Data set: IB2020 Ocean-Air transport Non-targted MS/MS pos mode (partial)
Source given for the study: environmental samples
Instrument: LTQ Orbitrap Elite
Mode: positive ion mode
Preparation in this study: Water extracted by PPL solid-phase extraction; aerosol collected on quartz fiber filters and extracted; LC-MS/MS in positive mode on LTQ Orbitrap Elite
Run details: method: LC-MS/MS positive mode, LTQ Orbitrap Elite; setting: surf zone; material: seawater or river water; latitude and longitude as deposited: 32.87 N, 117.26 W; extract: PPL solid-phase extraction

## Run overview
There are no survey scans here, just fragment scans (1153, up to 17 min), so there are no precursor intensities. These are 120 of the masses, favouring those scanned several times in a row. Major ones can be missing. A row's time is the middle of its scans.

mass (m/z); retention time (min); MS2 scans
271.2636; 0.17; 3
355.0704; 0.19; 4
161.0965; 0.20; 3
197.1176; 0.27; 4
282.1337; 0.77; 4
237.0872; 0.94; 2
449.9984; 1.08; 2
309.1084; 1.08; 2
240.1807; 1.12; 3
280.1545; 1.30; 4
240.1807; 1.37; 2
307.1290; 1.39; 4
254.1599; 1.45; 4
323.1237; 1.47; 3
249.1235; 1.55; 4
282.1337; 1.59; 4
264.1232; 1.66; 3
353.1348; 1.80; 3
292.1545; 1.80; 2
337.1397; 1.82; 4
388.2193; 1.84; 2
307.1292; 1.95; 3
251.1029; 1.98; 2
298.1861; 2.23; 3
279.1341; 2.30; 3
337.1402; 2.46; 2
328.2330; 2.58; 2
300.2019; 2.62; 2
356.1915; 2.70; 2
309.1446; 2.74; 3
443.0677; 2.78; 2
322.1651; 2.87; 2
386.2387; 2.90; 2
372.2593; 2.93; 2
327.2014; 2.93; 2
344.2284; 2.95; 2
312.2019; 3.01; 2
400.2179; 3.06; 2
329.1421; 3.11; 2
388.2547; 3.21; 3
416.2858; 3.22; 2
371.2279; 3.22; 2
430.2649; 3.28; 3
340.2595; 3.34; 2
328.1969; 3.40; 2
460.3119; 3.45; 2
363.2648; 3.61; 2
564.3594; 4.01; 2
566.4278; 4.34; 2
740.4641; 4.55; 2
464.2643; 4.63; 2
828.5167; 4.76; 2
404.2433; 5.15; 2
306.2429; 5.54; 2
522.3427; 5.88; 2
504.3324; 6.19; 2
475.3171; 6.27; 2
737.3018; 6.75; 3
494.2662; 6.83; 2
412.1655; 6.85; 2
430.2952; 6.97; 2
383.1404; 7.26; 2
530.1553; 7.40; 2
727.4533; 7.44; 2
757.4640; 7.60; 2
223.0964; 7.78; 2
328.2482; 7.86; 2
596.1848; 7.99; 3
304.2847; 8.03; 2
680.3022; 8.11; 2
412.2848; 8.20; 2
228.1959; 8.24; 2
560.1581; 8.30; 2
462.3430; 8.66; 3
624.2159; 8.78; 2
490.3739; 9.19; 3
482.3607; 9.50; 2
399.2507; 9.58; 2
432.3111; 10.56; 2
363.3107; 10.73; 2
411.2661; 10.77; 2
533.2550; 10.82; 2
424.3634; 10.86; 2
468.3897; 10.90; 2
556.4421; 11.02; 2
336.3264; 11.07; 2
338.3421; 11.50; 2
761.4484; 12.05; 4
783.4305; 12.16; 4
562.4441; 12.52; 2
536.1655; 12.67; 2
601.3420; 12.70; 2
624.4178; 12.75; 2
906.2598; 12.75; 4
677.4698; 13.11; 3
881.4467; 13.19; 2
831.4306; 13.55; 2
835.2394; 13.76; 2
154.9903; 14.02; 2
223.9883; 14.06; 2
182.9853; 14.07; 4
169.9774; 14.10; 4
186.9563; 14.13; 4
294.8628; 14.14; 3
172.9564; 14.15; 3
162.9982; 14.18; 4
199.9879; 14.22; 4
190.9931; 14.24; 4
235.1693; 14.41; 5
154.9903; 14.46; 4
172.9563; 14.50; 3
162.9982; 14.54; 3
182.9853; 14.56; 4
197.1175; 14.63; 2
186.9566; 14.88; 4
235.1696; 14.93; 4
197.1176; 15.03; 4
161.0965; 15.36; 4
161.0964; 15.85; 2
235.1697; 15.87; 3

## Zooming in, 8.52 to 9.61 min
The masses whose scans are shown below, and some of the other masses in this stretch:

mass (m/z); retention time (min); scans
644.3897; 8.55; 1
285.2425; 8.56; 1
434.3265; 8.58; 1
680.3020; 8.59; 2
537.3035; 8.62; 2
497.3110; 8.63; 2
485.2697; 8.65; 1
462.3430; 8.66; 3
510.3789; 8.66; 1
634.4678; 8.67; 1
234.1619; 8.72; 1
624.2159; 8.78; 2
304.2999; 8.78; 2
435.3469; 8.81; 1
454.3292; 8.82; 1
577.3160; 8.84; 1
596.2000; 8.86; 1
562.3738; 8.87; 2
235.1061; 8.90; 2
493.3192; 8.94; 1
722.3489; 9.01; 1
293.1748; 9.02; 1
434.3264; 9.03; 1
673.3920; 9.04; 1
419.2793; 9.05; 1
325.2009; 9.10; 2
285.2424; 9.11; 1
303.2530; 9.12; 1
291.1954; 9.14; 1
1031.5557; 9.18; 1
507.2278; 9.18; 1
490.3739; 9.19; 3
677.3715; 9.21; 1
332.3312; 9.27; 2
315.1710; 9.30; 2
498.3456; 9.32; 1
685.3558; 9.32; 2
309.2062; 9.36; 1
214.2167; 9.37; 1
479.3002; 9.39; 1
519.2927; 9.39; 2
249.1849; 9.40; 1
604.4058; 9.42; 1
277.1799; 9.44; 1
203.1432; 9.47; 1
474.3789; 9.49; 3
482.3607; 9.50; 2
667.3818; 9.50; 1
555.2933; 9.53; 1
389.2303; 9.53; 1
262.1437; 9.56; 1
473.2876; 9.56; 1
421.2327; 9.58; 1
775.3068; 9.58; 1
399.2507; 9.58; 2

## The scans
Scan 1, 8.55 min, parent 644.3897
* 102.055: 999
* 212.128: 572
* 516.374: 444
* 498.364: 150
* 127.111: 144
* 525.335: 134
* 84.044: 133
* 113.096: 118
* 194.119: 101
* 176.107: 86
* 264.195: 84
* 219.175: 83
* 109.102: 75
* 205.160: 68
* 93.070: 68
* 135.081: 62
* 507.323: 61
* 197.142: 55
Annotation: Low-mass fragments fit 127.111 C8H15O+, 113.096 C7H13O+, 102.055 C4H8NO2+, 93.070 C7H9+, 84.044 C4H6NO+.

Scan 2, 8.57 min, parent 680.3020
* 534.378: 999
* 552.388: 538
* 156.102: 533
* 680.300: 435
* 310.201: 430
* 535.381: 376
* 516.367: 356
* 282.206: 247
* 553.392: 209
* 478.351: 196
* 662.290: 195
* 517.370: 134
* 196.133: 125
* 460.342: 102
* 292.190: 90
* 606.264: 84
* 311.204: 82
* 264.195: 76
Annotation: Precursor loses H2O to 662.290. Low-mass fragments fit 156.102 C8H14NO2+.

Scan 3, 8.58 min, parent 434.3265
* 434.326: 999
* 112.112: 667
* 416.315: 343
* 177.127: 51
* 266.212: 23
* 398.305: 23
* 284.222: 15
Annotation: Composition C26H44NO4+; not identified further. Likely class: Steroids and steroid derivatives.
Peaks: 434.326: precursor | 416.315: C26H42NO3+ (loss of H2O) | 177.127: C12H17O+ | 112.112: C7H14N+

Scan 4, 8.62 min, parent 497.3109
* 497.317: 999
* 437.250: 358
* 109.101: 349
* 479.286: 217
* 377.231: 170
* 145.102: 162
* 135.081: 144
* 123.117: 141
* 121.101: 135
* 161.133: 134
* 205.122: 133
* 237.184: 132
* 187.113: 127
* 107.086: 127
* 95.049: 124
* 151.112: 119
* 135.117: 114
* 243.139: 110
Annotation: Low-mass fragments fit 121.101 C9H13+, 109.101 C8H13+, 95.049 C6H7O+.

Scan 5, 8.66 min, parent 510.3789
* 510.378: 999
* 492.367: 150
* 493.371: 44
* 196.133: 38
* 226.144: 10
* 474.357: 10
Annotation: Composition C29H52NO6+; not identified further.
Chance of each structure for C29H51NO6 [M+H]+: CCCCCCCCCCCCCCCCCC1(C)OC(=O)C(CN2C(=O)CCC2C(=O)OC)C1O: 11% | CCCCCCCC(O)CCCCCCC(C(=O)O)C(O)CCC1(O)CC(CC2=CCN=C2)CC1O: 7% | not listed: 82%
Peaks: 510.378: precursor | 492.367: C29H50NO5+ (loss of H2O) | 474.357: C29H48NO4+ (loss of 2 H2O) | 226.144: C12H20NO3+ | 196.133: C11H18NO2+

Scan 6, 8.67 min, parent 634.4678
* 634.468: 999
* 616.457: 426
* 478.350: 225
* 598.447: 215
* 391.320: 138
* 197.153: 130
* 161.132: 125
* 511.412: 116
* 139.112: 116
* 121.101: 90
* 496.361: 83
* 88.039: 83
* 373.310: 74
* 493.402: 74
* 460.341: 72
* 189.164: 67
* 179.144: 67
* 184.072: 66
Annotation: Composition C37H64NO7+; not identified further.
Peaks: 634.468: precursor | 616.457: C37H62NO6+ (loss of H2O) | 598.447: C37H60NO5+ (loss of 2 H2O) | 511.412: C34H55O3+ | 496.361: C28H50NO6+ | 493.402: C34H53O2+ | 478.350: C28H48NO5+ | 460.341: C28H46NO4+ | 391.320: C25H43O3+ | 373.310: C25H41O2+ | 197.153: C12H21O2+ | 189.164: C14H21+ | 161.132: C12H17+ | 139.112: C9H15O+ | 121.101: C9H13+ | 88.039: C3H6NO2+

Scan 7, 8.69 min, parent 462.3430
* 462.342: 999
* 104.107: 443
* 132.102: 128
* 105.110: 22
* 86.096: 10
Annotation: Tentatively LDGCC 14:0, CCCCCCCCCCCCCC(=O)OCC(O)COC(OCC[N+](C)(C)C)C(=O)[O-] or a related isomer (C24H47NO7, [M+H]+).
Peaks: 462.342: precursor | 132.102: C6H14NO2+ | 104.107: C5H14NO+

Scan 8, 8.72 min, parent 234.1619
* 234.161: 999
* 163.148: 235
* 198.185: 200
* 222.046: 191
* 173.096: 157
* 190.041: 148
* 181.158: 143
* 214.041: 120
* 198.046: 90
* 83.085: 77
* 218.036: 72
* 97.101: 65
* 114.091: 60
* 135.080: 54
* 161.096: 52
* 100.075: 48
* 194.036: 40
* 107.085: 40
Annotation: Ion formula probably C12H25ClNO+.

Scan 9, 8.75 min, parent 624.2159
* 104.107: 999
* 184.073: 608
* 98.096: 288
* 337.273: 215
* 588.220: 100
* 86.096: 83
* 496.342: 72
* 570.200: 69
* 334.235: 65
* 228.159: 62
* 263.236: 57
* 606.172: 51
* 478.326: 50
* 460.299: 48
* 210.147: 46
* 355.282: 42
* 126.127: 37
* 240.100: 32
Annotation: Low-mass fragments fit 104.107 C5H14NO+, 98.096 C6H12N+, 86.096 C5H12N+. Often a marker: 104.107 (choline); isomers are possible.

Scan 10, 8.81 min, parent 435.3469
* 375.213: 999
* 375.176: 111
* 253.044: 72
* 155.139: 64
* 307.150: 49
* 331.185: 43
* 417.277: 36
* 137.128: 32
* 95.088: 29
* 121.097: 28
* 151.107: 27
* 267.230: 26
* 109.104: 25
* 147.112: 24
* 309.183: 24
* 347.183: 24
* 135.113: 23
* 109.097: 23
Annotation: Composition C27H47O4+; not identified further. A better scan would help confirm this.

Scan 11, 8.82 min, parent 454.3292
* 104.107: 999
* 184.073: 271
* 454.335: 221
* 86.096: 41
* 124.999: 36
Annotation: Likely the lipid LPC O-14:0 (C22H48NO6P, [M+H]+).
Peaks: 184.073: C5H15NO4P+ | 104.107: C5H14NO+ | 86.096: C5H12N+

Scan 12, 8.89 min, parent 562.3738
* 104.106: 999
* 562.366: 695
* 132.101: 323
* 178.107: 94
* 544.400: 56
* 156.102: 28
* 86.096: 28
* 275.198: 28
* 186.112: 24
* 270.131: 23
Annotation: Ranked ion formulas (unconfirmed): C32H52NO7+ 0.84. If C32H52NO7+: assigned product ions: 178.107 C7H16NO4+, 132.101 C6H14NO2+, 104.106 C5H14NO+.

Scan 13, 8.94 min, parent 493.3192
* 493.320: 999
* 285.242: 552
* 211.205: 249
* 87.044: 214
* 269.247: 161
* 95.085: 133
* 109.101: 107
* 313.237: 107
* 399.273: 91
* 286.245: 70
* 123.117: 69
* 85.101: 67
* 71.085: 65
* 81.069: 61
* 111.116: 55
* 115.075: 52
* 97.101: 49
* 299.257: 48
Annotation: Ranked ion formulas (unconfirmed): C25H49O7S+ 0.80. If right, neutral C25H48O7S, [M+H]+. If C25H49O7S+: assigned product ions: 399.273 C22H39O6+, 313.237 C18H33O4+, 299.257 C18H35O3+, 285.242 C17H33O3+, 269.247 C17H33O2+, 211.205 C14H27O+, 123.117 C9H15+, 115.075 C6H11O2+, 111.116 C8H15+, 109.101 C8H13+, 97.101 C7H13+, 95.085 C7H11+, 87.044 C4H7O2+, 85.101 C6H13+, 81.069 C6H9+, 71.085 C5H11+.

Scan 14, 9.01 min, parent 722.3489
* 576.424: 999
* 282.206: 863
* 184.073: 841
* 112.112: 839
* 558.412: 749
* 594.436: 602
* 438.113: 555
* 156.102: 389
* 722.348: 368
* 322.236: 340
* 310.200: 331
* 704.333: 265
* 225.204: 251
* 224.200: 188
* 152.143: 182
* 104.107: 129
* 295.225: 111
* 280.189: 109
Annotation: Low-mass fragments fit 156.102 C8H14NO2+, 152.143 C10H18N+, 112.112 C7H14N+, 104.107 C5H14NO+.

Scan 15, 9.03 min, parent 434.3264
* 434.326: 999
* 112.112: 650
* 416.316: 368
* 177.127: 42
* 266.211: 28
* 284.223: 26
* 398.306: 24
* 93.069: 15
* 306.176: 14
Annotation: Composition C26H44NO4+; not identified further. Likely class: Steroids and steroid derivatives.
Peaks: 434.326: precursor | 416.316: C26H42NO3+ (loss of H2O) | 266.211: C16H28NO2+ | 177.127: C12H17O+ | 112.112: C7H14N+

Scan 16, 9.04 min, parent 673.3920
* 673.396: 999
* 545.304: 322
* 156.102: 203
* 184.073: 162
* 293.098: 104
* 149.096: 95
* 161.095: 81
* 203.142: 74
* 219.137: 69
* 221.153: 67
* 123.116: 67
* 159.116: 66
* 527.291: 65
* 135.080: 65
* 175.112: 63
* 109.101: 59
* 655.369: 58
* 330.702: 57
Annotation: Low-mass fragments fit 161.095 C11H13O+, 159.116 C12H15+, 149.096 C10H13O+, 135.080 C9H11O+, 123.116 C9H15+, 109.101 C8H13+.

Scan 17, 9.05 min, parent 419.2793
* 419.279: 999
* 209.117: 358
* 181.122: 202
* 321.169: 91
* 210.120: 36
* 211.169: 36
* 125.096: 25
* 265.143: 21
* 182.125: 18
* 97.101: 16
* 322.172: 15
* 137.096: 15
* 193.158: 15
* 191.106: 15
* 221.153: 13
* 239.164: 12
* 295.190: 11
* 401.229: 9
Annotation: Composition C25H39O5+; not identified further. Likely class: Prenol lipids.
Peaks: 419.279: precursor | 321.169: C18H25O5+ (loss of C7H14) | 265.143: C15H21O4+ | 211.169: C13H23O2+ | 209.117: C12H17O3+ | 193.158: C13H21O+ | 191.106: C12H15O2+ | 181.122: C11H17O2+ | 137.096: C9H13O+ | 125.096: C8H13O+ | 97.101: C7H13+

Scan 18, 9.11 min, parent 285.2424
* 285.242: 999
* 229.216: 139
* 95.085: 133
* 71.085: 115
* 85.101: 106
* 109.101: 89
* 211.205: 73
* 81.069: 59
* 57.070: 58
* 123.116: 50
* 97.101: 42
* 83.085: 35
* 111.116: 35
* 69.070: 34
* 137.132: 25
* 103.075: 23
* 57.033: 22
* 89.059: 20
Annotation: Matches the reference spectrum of MG 14:0: C17H34O4, ion [M+H-H2O]+. The spectrum gives chain length, not branching or attachment site. (monoacylglycerol).
Peaks: 285.242: precursor | 229.216: C14H29O2+ (loss of C3H4O) | 211.205: C14H27O+ (loss of C3H6O2) | 137.132: C10H17+ | 123.116: C9H15+ | 111.116: C8H15+ | 109.101: C8H13+ | 103.075: C5H11O2+ | 97.101: C7H13+ | 95.085: C7H11+ | 85.101: C6H13+ | 83.085: C6H11+ | 81.069: C6H9+ | 71.085: C5H11+ | 69.070: C5H9+ | 57.070: C4H9+ | 57.033: C3H5O+

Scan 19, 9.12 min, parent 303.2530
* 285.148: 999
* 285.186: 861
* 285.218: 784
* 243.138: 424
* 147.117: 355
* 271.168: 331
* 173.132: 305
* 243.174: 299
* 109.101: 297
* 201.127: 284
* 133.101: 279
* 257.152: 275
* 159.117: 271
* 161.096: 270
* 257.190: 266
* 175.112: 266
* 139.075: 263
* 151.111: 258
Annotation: Composition C17H35O4+; not identified further. Another ion of the same compound would help confirm this.

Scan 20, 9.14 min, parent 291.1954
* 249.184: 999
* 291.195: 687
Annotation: Composition C18H27O3+; not identified further. A better scan would help confirm this.
Peaks: 291.195: precursor | 249.184: C16H25O2+ (loss of C2H2O)

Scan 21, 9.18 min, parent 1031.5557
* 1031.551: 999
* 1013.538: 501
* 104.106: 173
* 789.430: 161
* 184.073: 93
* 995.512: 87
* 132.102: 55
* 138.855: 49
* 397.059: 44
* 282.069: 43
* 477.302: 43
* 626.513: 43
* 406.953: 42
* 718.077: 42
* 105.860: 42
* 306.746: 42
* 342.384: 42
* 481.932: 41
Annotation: Low-mass fragments fit 132.102 C6H14NO2+, 104.106 C5H14NO+. Often a marker: 104.106 (choline); isomers are possible.

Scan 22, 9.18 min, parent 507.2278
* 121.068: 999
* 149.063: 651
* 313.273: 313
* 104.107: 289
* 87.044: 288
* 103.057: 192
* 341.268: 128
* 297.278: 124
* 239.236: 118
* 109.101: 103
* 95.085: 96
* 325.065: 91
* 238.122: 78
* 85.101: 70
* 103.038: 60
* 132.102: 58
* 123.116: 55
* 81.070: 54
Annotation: Composition C32H31N2O4+; not identified further. A better scan would help confirm this. Much of the strong signal is not assigned to this ion.

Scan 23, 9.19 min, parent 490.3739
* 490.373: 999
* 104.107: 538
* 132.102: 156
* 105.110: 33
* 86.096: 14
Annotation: [M+H]+ of C26H51NO7; probably LDGCC 16:0, CCCCCCCCCCCCCCCC(=O)OCC(O)COC(OCC[N+](C)(C)C)C(=O)[O-] or a near isomer.
Peaks: 490.373: precursor | 132.102: C6H14NO2+ | 104.107: C5H14NO+

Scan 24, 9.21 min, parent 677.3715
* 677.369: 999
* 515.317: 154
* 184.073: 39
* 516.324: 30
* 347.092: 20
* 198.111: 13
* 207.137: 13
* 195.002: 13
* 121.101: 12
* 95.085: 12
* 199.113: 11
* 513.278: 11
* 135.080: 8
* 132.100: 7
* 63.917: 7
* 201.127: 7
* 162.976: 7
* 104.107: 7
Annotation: Ion formula probably C31H58NaO14+.
Peaks: 677.369: precursor | 515.317: C25H48NaO9+ | 207.137: C13H19O2+ | 201.127: C14H17O+ | 135.080: C9H11O+ | 121.101: C9H13+ | 95.085: C7H11+

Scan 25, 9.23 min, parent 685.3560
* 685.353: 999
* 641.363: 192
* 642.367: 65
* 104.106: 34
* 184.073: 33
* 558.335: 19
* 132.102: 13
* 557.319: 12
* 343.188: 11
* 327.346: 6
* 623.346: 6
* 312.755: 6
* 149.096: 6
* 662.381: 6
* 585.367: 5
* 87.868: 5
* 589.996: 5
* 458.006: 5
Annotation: Ion formula probably C36H54NaO11+. A better scan would help confirm this.
Peaks: 685.353: precursor | 641.363: C35H54NaO9+ (loss of CO2) | 343.188: C19H28NaO4+

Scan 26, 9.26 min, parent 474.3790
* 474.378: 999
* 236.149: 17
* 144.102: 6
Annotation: Composition C26H52NO6+; not identified further. Likely class: Carboxylic acids and derivatives.
Peaks: 474.378: precursor | 236.149: C10H22NO5+ | 144.102: C7H14NO2+

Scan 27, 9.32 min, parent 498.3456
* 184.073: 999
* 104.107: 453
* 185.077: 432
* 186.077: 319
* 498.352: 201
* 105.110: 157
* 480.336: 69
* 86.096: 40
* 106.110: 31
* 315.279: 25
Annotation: Ion formula probably C24H51NO7P+. The selected precursor is its M+2 isotope peak.

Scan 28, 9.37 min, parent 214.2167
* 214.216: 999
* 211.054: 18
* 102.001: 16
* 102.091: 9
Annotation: Composition C13H28NO+; not identified further. A better scan would help confirm this.

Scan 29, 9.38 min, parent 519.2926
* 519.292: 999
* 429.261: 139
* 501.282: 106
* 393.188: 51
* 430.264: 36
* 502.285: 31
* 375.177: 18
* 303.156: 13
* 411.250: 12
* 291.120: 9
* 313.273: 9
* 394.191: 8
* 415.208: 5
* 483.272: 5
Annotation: C27H44NaO8+; most likely C27H44O8 as [M+Na]+. No structure assigned.
Peaks: 519.292: precursor | 501.282: C27H42NaO7+ (loss of H2O) | 429.261: C24H38NaO5+ (loss of C3H6O3) | 411.250: C24H36NaO4+ | 393.188: C19H30NaO7+ | 375.177: C19H28NaO6+ | 313.273: C19H37O3+ | 303.156: C16H24NaO4+ | 291.120: C14H20NaO5+

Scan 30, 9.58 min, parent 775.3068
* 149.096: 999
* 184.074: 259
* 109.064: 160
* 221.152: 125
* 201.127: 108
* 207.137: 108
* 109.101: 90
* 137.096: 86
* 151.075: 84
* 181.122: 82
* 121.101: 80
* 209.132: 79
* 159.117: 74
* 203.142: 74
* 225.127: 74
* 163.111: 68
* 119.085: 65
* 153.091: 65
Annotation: Low-mass fragments fit 163.111 C11H15O+, 159.117 C12H15+, 151.075 C9H11O2+, 149.096 C10H13O+, 137.096 C9H13O+, 121.101 C9H13+, 119.085 C9H11+, 109.101 C8H13+, 109.064 C7H9O+.

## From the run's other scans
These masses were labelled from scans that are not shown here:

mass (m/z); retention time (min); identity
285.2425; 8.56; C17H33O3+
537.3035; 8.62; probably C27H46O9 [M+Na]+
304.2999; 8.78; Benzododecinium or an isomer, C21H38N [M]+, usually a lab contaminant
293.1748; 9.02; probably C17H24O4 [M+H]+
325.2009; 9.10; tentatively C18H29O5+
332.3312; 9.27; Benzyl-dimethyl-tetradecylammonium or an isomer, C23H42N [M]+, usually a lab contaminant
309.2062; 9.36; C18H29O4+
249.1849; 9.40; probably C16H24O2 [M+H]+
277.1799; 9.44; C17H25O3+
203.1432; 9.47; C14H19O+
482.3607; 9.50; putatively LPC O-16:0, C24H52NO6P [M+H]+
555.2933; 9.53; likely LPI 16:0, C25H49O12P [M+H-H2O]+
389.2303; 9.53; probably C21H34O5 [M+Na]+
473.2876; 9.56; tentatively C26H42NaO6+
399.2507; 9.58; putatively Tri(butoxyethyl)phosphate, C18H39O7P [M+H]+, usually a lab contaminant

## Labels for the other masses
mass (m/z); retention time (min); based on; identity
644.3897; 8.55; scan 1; unlabelled
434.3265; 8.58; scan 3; C26H44NO4+
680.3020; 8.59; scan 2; unlabelled
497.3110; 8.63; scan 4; unlabelled
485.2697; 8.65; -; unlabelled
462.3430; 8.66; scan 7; tentatively LDGCC 14:0 or an isomer, C24H47NO7 [M+H]+
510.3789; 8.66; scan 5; C29H52NO6+
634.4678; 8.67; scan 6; C37H64NO7+
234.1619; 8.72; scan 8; tentatively C12H25ClNO+
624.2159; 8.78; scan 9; unlabelled
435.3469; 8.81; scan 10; probably C27H47O4+
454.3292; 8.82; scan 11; likely LPC O-14:0, C22H48NO6P [M+H]+
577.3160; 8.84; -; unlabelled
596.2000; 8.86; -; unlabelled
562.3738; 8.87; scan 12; unlabelled
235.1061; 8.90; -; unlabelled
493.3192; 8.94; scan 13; unlabelled
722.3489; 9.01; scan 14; unlabelled
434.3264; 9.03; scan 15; C26H44NO4+
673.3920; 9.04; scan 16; unlabelled
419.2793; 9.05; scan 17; C25H39O5+
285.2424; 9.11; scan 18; putatively MG 14:0, C17H34O4 [M+H-H2O]+
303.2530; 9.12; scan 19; probably C17H35O4+
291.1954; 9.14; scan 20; probably C18H27O3+
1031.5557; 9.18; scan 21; unlabelled
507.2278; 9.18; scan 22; probably C32H31N2O4+ (the spectrum may be mixed)
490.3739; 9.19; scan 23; likely LDGCC 16:0 or an isomer, C26H51NO7 [M+H]+
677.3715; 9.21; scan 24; tentatively C31H58NaO14+
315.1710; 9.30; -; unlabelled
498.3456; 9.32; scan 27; perhaps an isotope peak of C24H51NO7P+
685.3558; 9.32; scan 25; tentatively C36H54NaO11+
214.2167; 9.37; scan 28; probably C13H28NO+
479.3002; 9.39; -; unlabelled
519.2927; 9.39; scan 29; probably C27H44O8 [M+Na]+
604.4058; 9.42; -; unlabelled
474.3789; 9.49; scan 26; C26H52NO6+
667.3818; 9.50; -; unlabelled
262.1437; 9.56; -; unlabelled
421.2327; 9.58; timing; probably [M+Na]+ of the molecule that gives 399.2507 (putatively Tri(butoxyethyl)phosphate), usually a lab contaminant
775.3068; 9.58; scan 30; unlabelled

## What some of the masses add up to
- At 9.58 min, 2 masses probably come from one molecule, putatively Tri(butoxyethyl)phosphate (C18H39O7P), usually a lab contaminant: 399.2507 [M+H]+ and 421.2327 [M+Na]+.